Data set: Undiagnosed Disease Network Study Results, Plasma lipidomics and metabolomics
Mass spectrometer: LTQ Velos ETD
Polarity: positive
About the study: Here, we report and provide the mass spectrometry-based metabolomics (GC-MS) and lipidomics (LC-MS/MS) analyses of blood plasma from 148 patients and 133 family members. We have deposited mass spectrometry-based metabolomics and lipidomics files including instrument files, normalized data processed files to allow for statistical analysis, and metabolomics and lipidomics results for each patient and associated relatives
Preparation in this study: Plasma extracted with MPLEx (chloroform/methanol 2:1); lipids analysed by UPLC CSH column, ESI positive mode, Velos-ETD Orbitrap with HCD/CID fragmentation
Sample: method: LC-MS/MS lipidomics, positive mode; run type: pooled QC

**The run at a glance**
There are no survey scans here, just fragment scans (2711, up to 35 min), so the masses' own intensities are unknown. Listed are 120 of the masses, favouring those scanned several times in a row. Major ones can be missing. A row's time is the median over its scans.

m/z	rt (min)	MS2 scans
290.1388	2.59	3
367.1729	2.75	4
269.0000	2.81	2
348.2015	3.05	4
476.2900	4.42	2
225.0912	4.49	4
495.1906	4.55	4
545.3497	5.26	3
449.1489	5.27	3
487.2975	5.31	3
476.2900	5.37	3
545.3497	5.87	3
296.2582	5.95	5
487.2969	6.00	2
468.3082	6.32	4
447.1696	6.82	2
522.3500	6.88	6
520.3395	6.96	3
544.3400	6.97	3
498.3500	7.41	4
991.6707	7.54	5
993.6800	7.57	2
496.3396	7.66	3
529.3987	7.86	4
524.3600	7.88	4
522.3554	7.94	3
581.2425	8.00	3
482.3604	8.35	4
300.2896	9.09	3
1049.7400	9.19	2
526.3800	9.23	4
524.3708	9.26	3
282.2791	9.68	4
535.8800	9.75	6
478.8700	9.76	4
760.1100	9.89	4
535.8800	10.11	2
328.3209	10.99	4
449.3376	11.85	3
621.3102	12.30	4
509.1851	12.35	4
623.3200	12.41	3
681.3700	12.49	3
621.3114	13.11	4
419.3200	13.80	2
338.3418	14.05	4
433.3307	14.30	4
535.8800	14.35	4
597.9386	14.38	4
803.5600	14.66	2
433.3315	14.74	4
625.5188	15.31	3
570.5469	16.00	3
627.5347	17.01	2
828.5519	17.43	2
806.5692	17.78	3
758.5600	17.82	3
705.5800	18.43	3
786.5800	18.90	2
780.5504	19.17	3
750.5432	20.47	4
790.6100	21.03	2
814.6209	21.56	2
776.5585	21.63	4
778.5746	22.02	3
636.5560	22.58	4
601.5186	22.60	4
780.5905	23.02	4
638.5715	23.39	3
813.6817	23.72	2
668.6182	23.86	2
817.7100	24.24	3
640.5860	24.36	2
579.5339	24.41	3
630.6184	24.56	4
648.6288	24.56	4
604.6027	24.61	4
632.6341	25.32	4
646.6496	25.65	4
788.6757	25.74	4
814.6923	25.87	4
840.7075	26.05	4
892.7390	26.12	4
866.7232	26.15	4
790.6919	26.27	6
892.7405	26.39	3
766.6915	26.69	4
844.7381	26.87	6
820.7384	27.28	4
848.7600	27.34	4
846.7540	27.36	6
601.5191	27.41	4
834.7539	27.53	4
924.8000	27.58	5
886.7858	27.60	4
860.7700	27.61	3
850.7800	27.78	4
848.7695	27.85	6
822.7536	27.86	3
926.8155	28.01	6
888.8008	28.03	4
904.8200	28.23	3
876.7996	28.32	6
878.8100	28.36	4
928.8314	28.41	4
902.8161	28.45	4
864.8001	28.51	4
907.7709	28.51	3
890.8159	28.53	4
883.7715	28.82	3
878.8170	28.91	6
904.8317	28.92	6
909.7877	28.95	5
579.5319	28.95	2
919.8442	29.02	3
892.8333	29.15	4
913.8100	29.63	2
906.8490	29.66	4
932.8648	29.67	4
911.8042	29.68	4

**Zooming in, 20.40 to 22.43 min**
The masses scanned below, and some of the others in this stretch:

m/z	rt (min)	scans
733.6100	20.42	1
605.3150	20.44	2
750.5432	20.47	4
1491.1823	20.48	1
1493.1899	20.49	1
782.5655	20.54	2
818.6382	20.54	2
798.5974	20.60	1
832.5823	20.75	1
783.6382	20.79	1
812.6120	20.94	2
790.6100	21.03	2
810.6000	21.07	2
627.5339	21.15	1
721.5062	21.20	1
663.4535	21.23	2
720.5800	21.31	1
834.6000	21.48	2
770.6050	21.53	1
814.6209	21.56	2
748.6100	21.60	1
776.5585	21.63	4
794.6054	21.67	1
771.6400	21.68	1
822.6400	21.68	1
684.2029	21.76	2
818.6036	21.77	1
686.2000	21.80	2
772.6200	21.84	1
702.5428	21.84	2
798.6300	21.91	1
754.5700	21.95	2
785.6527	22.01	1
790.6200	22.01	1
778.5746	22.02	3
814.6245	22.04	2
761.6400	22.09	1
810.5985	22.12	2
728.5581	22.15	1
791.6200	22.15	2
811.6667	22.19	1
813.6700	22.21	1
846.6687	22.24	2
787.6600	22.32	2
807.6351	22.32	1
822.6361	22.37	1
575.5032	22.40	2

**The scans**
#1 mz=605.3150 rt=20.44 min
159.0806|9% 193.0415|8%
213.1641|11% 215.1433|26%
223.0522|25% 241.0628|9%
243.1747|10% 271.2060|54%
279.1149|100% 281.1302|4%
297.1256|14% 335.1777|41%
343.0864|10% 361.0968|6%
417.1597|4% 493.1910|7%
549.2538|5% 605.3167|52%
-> Bis (2,4-di-tert-butylphenyl) pentaerythritol diphosphite, C33H50O6P2, [M+H]+, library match (level 2). SMILES CC(C)(C)c1ccc(OP2OCC3(CO2)COP(Oc2ccc(C(C)(C)C)cc2C(C)(C)C)OC3)c(C(C)(C)C)c1.
Peaks: m/z 605.3167 C33H51O6P2+ (precursor) | m/z 335.1777 C19H28O3P+ | m/z 279.1149 C15H20O3P+ | m/z 271.2060 C19H27O+ | m/z 243.1747 C17H23O+ | m/z 223.0522 C11H12O3P+ | m/z 215.1433 C15H19O+ | m/z 213.1641 C16H21+ | m/z 159.0806 C11H11O+

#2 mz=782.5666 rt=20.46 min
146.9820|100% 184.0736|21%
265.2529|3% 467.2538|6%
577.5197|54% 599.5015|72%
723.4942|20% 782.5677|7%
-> [M+Na]+ of PC 34:1, C42H82NO8P. Confidence 0.97.
Peaks: m/z 782.5677 C42H82NNaO8P+ (precursor) | m/z 723.4942 C39H73NaO8P+ (C3H9N lost) | m/z 577.5197 C37H69O4+ | m/z 467.2538 C23H41NaO6P+ | m/z 146.9820 C2H5NaO4P+

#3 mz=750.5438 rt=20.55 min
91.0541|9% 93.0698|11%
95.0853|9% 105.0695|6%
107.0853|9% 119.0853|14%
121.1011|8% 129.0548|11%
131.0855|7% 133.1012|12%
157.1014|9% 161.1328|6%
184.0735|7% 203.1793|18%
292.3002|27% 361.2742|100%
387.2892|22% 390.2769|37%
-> Ion formula C43H77NO7P+; adduct and structure open. Confidence 1.00. Class: Glycerophospholipids.
Peaks: m/z 390.2769 C20H41NO4P+ | m/z 387.2892 C25H39O3+ | m/z 361.2742 C23H37O3+ | m/z 292.3002 C20H38N+ | m/z 203.1793 C15H23+ | m/z 184.0735 C5H15NO4P+ | m/z 161.1328 C12H17+ | m/z 157.1014 C12H13+ | m/z 133.1012 C10H13+ | m/z 131.0855 C10H11+ | m/z 129.0548 C6H9O3+ | m/z 121.1011 C9H13+ | m/z 119.0853 C9H11+ | m/z 107.0853 C8H11+ | m/z 105.0695 C8H9+ | m/z 95.0853 C7H11+ | m/z 93.0698 C7H9+ | m/z 91.0541 C7H7+

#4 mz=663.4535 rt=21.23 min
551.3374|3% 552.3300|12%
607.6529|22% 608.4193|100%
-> Ion formula C42H64O4P+; adduct and structure open. This scan alone may not settle the call.

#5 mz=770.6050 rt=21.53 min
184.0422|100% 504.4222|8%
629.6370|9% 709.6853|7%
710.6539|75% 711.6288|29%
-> Tentative composition C44H85NO7P+. This scan alone may not settle the call.

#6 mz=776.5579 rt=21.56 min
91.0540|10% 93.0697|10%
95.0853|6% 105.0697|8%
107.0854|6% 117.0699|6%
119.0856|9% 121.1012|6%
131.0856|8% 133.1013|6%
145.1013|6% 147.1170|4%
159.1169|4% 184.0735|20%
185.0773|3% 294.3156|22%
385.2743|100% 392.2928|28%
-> Ion formula C45H79NO7P+; adduct and structure open. Confidence 1.00. Class: Glycerophospholipids.
Peaks: m/z 392.2928 C20H43NO4P+ | m/z 385.2743 C25H37O3+ | m/z 294.3156 C20H40N+ | m/z 184.0735 C5H15NO4P+ | m/z 159.1169 C12H15+ | m/z 147.1170 C11H15+ | m/z 145.1013 C11H13+ | m/z 133.1013 C10H13+ | m/z 131.0856 C10H11+ | m/z 121.1012 C9H13+ | m/z 119.0856 C9H11+ | m/z 117.0699 C9H9+ | m/z 107.0854 C8H11+ | m/z 105.0697 C8H9+ | m/z 95.0853 C7H11+ | m/z 93.0697 C7H9+ | m/z 91.0540 C7H7+

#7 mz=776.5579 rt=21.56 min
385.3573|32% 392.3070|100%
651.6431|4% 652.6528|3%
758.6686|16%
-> Tentative composition C45H79NO7P+. Confidence 0.67.

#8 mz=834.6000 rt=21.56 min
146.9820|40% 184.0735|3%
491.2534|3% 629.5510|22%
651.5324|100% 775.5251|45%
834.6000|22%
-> Tentative composition C46H86NNaO8P+. Confidence 0.59. Class: Glycerophospholipids.
Peaks: m/z 834.6000 C46H86NNaO8P+ (precursor) | m/z 775.5251 C43H77NaO8P+ (C3H9N lost) | m/z 629.5510 C41H73O4+ | m/z 146.9820 C2H5NaO4P+

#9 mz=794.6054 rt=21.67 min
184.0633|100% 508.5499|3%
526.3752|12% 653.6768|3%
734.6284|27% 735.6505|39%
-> Tentative composition C46H85NO7P+.

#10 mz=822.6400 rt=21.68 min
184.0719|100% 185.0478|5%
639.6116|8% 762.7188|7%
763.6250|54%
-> Tentative composition C48H89NO7P+. This scan alone may not settle the call.

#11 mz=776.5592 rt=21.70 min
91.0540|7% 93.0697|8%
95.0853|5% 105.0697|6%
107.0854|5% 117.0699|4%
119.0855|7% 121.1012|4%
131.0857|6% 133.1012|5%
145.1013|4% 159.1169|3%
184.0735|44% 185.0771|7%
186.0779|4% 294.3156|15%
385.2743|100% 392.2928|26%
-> Ion formula C45H79NO7P+; adduct and structure open. Confidence 1.00. Class: Glycerophospholipids.
Peaks: m/z 392.2928 C20H43NO4P+ | m/z 385.2743 C25H37O3+ | m/z 294.3156 C20H40N+ | m/z 184.0735 C5H15NO4P+ | m/z 145.1013 C11H13+ | m/z 133.1012 C10H13+ | m/z 131.0857 C10H11+ | m/z 119.0855 C9H11+ | m/z 107.0854 C8H11+ | m/z 105.0697 C8H9+ | m/z 95.0853 C7H11+ | m/z 93.0697 C7H9+ | m/z 91.0540 C7H7+

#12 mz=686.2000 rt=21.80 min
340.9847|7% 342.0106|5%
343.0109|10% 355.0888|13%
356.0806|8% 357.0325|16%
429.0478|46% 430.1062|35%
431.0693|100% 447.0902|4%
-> Reads as siloxane background ion. This scan alone may not settle the call. Confidence 0.93.

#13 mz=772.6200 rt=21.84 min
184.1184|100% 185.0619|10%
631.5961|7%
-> Tentative composition C44H87NO7P+. Some main peaks are unassigned, so the spectrum may be mixed.

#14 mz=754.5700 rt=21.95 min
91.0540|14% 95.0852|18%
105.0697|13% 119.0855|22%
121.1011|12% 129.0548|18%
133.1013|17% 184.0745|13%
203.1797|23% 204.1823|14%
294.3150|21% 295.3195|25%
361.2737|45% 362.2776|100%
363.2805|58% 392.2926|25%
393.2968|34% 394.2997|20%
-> Fragments with one fitting formula: 133.1013 C10H13+, 129.0548 C6H9O3+, 121.1011 C9H13+, 119.0855 C9H11+, 105.0697 C8H9+, 95.0852 C7H11+, 91.0540 C7H7+.

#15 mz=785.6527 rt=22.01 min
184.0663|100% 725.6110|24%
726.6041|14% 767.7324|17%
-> Tentative composition C45H90N2O6P+. This scan alone may not settle the call.

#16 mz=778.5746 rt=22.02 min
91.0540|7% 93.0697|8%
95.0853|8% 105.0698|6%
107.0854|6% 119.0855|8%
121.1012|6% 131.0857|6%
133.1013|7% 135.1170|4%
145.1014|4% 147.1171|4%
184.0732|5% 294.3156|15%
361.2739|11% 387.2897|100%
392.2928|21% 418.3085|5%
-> Ion formula C45H81NO7P+; adduct and structure open. Confidence 1.00. Class: Glycerophospholipids.
Peaks: m/z 418.3085 C22H45NO4P+ | m/z 392.2928 C20H43NO4P+ | m/z 387.2897 C25H39O3+ | m/z 361.2739 C23H37O3+ | m/z 294.3156 C20H40N+ | m/z 184.0732 C5H15NO4P+ | m/z 147.1171 C11H15+ | m/z 145.1014 C11H13+ | m/z 135.1170 C10H15+ | m/z 133.1013 C10H13+ | m/z 131.0857 C10H11+ | m/z 121.1012 C9H13+ | m/z 119.0855 C9H11+ | m/z 107.0854 C8H11+ | m/z 105.0698 C8H9+ | m/z 95.0853 C7H11+ | m/z 93.0697 C7H9+ | m/z 91.0540 C7H7+

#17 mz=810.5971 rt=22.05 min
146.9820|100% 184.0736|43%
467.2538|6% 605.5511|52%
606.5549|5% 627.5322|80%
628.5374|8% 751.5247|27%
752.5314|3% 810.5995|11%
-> Ion formula C44H86NNaO8P+; adduct and structure open. This scan alone may not settle the call. Confidence 0.92.
Peaks: m/z 810.5995 C44H86NNaO8P+ (precursor) | m/z 751.5247 C41H77NaO8P+ (C3H9N lost) | m/z 627.5322 C39H72NaO4+ | m/z 605.5511 C39H73O4+ | m/z 467.2538 C23H41NaO6P+ | m/z 146.9820 C2H5NaO4P+

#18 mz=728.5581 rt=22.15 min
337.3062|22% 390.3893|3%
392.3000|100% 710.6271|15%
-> Ion formula C41H79NO7P+; adduct and structure open.

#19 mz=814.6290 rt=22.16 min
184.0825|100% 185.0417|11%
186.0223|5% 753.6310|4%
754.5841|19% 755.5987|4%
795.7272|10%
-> Ion formula C46H89NO8P+; adduct and structure open. This scan alone may not settle the call.

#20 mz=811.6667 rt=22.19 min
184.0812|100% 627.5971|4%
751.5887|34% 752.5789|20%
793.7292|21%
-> Tentative composition C47H92N2O6P+. This scan alone may not settle the call.

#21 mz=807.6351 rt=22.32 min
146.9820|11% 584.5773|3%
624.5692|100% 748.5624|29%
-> Tentatively the lipid SM 40:2;O2 (C45H89N2O6P, [M+Na]+). Confidence 0.51.
Peaks: m/z 748.5624 C42H80NNaO6P+ (C3H9N lost) | m/z 624.5692 C40H75NNaO2+ | m/z 146.9820 C2H5NaO4P+

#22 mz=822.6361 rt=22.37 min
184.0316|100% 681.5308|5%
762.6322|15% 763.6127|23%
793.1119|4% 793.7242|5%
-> C48H89NO7P+; most likely C48H88NO7P as [M+H]+. No structure assigned. Confidence 0.77. Class: Glycerophospholipids. This scan alone may not settle the call.

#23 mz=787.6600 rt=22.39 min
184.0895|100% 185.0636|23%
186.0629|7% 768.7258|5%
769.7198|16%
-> Tentative composition C45H90N2O6P+. The selected precursor is its M+2 isotope peak. Confidence 0.52.

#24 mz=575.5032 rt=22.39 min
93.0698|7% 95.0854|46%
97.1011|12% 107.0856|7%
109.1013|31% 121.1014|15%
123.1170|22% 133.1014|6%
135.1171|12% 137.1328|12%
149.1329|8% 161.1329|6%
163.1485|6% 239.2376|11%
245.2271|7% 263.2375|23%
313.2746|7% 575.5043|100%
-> Ion formula C37H67O4+; adduct and structure open. Confidence 0.99. Class: Glycerolipids.
Peaks: m/z 575.5043 C37H67O4+ (precursor) | m/z 313.2746 C19H37O3+ | m/z 263.2375 C18H31O+ | m/z 245.2271 C18H29+ | m/z 239.2376 C16H31O+ | m/z 163.1485 C12H19+ | m/z 161.1329 C12H17+ | m/z 149.1329 C11H17+ | m/z 137.1328 C10H17+ | m/z 135.1171 C10H15+ | m/z 133.1014 C10H13+ | m/z 123.1170 C9H15+ | m/z 121.1014 C9H13+ | m/z 109.1013 C8H13+ | m/z 107.0856 C8H11+ | m/z 97.1011 C7H13+ | m/z 95.0854 C7H11+ | m/z 93.0698 C7H9+

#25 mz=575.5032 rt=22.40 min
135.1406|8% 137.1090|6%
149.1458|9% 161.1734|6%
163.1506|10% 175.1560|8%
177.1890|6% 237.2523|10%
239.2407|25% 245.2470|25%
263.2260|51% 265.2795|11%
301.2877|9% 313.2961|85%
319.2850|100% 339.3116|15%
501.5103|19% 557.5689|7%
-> Tentative composition C37H67O4+.

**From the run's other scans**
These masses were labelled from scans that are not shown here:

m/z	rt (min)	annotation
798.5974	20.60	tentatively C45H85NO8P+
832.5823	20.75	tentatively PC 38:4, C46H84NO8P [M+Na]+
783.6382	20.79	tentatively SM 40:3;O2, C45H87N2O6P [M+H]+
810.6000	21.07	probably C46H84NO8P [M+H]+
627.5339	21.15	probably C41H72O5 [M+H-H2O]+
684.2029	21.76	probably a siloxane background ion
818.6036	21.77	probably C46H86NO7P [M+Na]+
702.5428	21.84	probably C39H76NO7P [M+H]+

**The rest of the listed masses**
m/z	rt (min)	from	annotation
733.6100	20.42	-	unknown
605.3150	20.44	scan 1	putatively Bis (2,4-di-tert-butylphenyl) pentaerythritol diphosphite, C33H50O6P2 [M+H]+, usually a lab contaminant
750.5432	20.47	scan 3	C43H77NO7P+
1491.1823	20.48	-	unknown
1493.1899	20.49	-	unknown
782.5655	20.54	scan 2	PC 34:1, C42H82NO8P [M+Na]+
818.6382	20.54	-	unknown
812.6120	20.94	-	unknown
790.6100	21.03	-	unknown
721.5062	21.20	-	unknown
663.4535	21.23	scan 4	probably C42H64O4P+
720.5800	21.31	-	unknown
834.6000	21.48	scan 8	tentatively C46H86NNaO8P+
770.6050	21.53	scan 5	tentatively C44H85NO7P+
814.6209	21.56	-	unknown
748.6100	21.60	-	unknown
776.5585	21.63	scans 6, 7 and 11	C45H79NO7P+
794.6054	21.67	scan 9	tentatively C46H85NO7P+
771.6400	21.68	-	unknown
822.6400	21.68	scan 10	tentatively C48H89NO7P+
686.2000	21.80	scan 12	probably a siloxane background ion
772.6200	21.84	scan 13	tentatively C44H87NO7P+ (the spectrum may be mixed)
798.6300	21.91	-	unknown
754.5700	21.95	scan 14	unknown
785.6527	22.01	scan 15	tentatively C45H90N2O6P+
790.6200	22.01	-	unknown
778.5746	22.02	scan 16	C45H81NO7P+
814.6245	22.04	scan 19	probably C46H89NO8P+
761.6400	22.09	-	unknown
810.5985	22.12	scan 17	probably C44H86NNaO8P+
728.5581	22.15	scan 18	probably C41H79NO7P+
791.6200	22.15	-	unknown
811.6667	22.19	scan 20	tentatively C47H92N2O6P+
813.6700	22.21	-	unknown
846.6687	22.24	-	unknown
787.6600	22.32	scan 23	perhaps an isotope peak of C45H90N2O6P+
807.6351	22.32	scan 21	tentatively SM 40:2;O2, C45H89N2O6P [M+Na]+
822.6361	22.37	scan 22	probably C48H88NO7P [M+H]+
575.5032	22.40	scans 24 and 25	C37H67O4+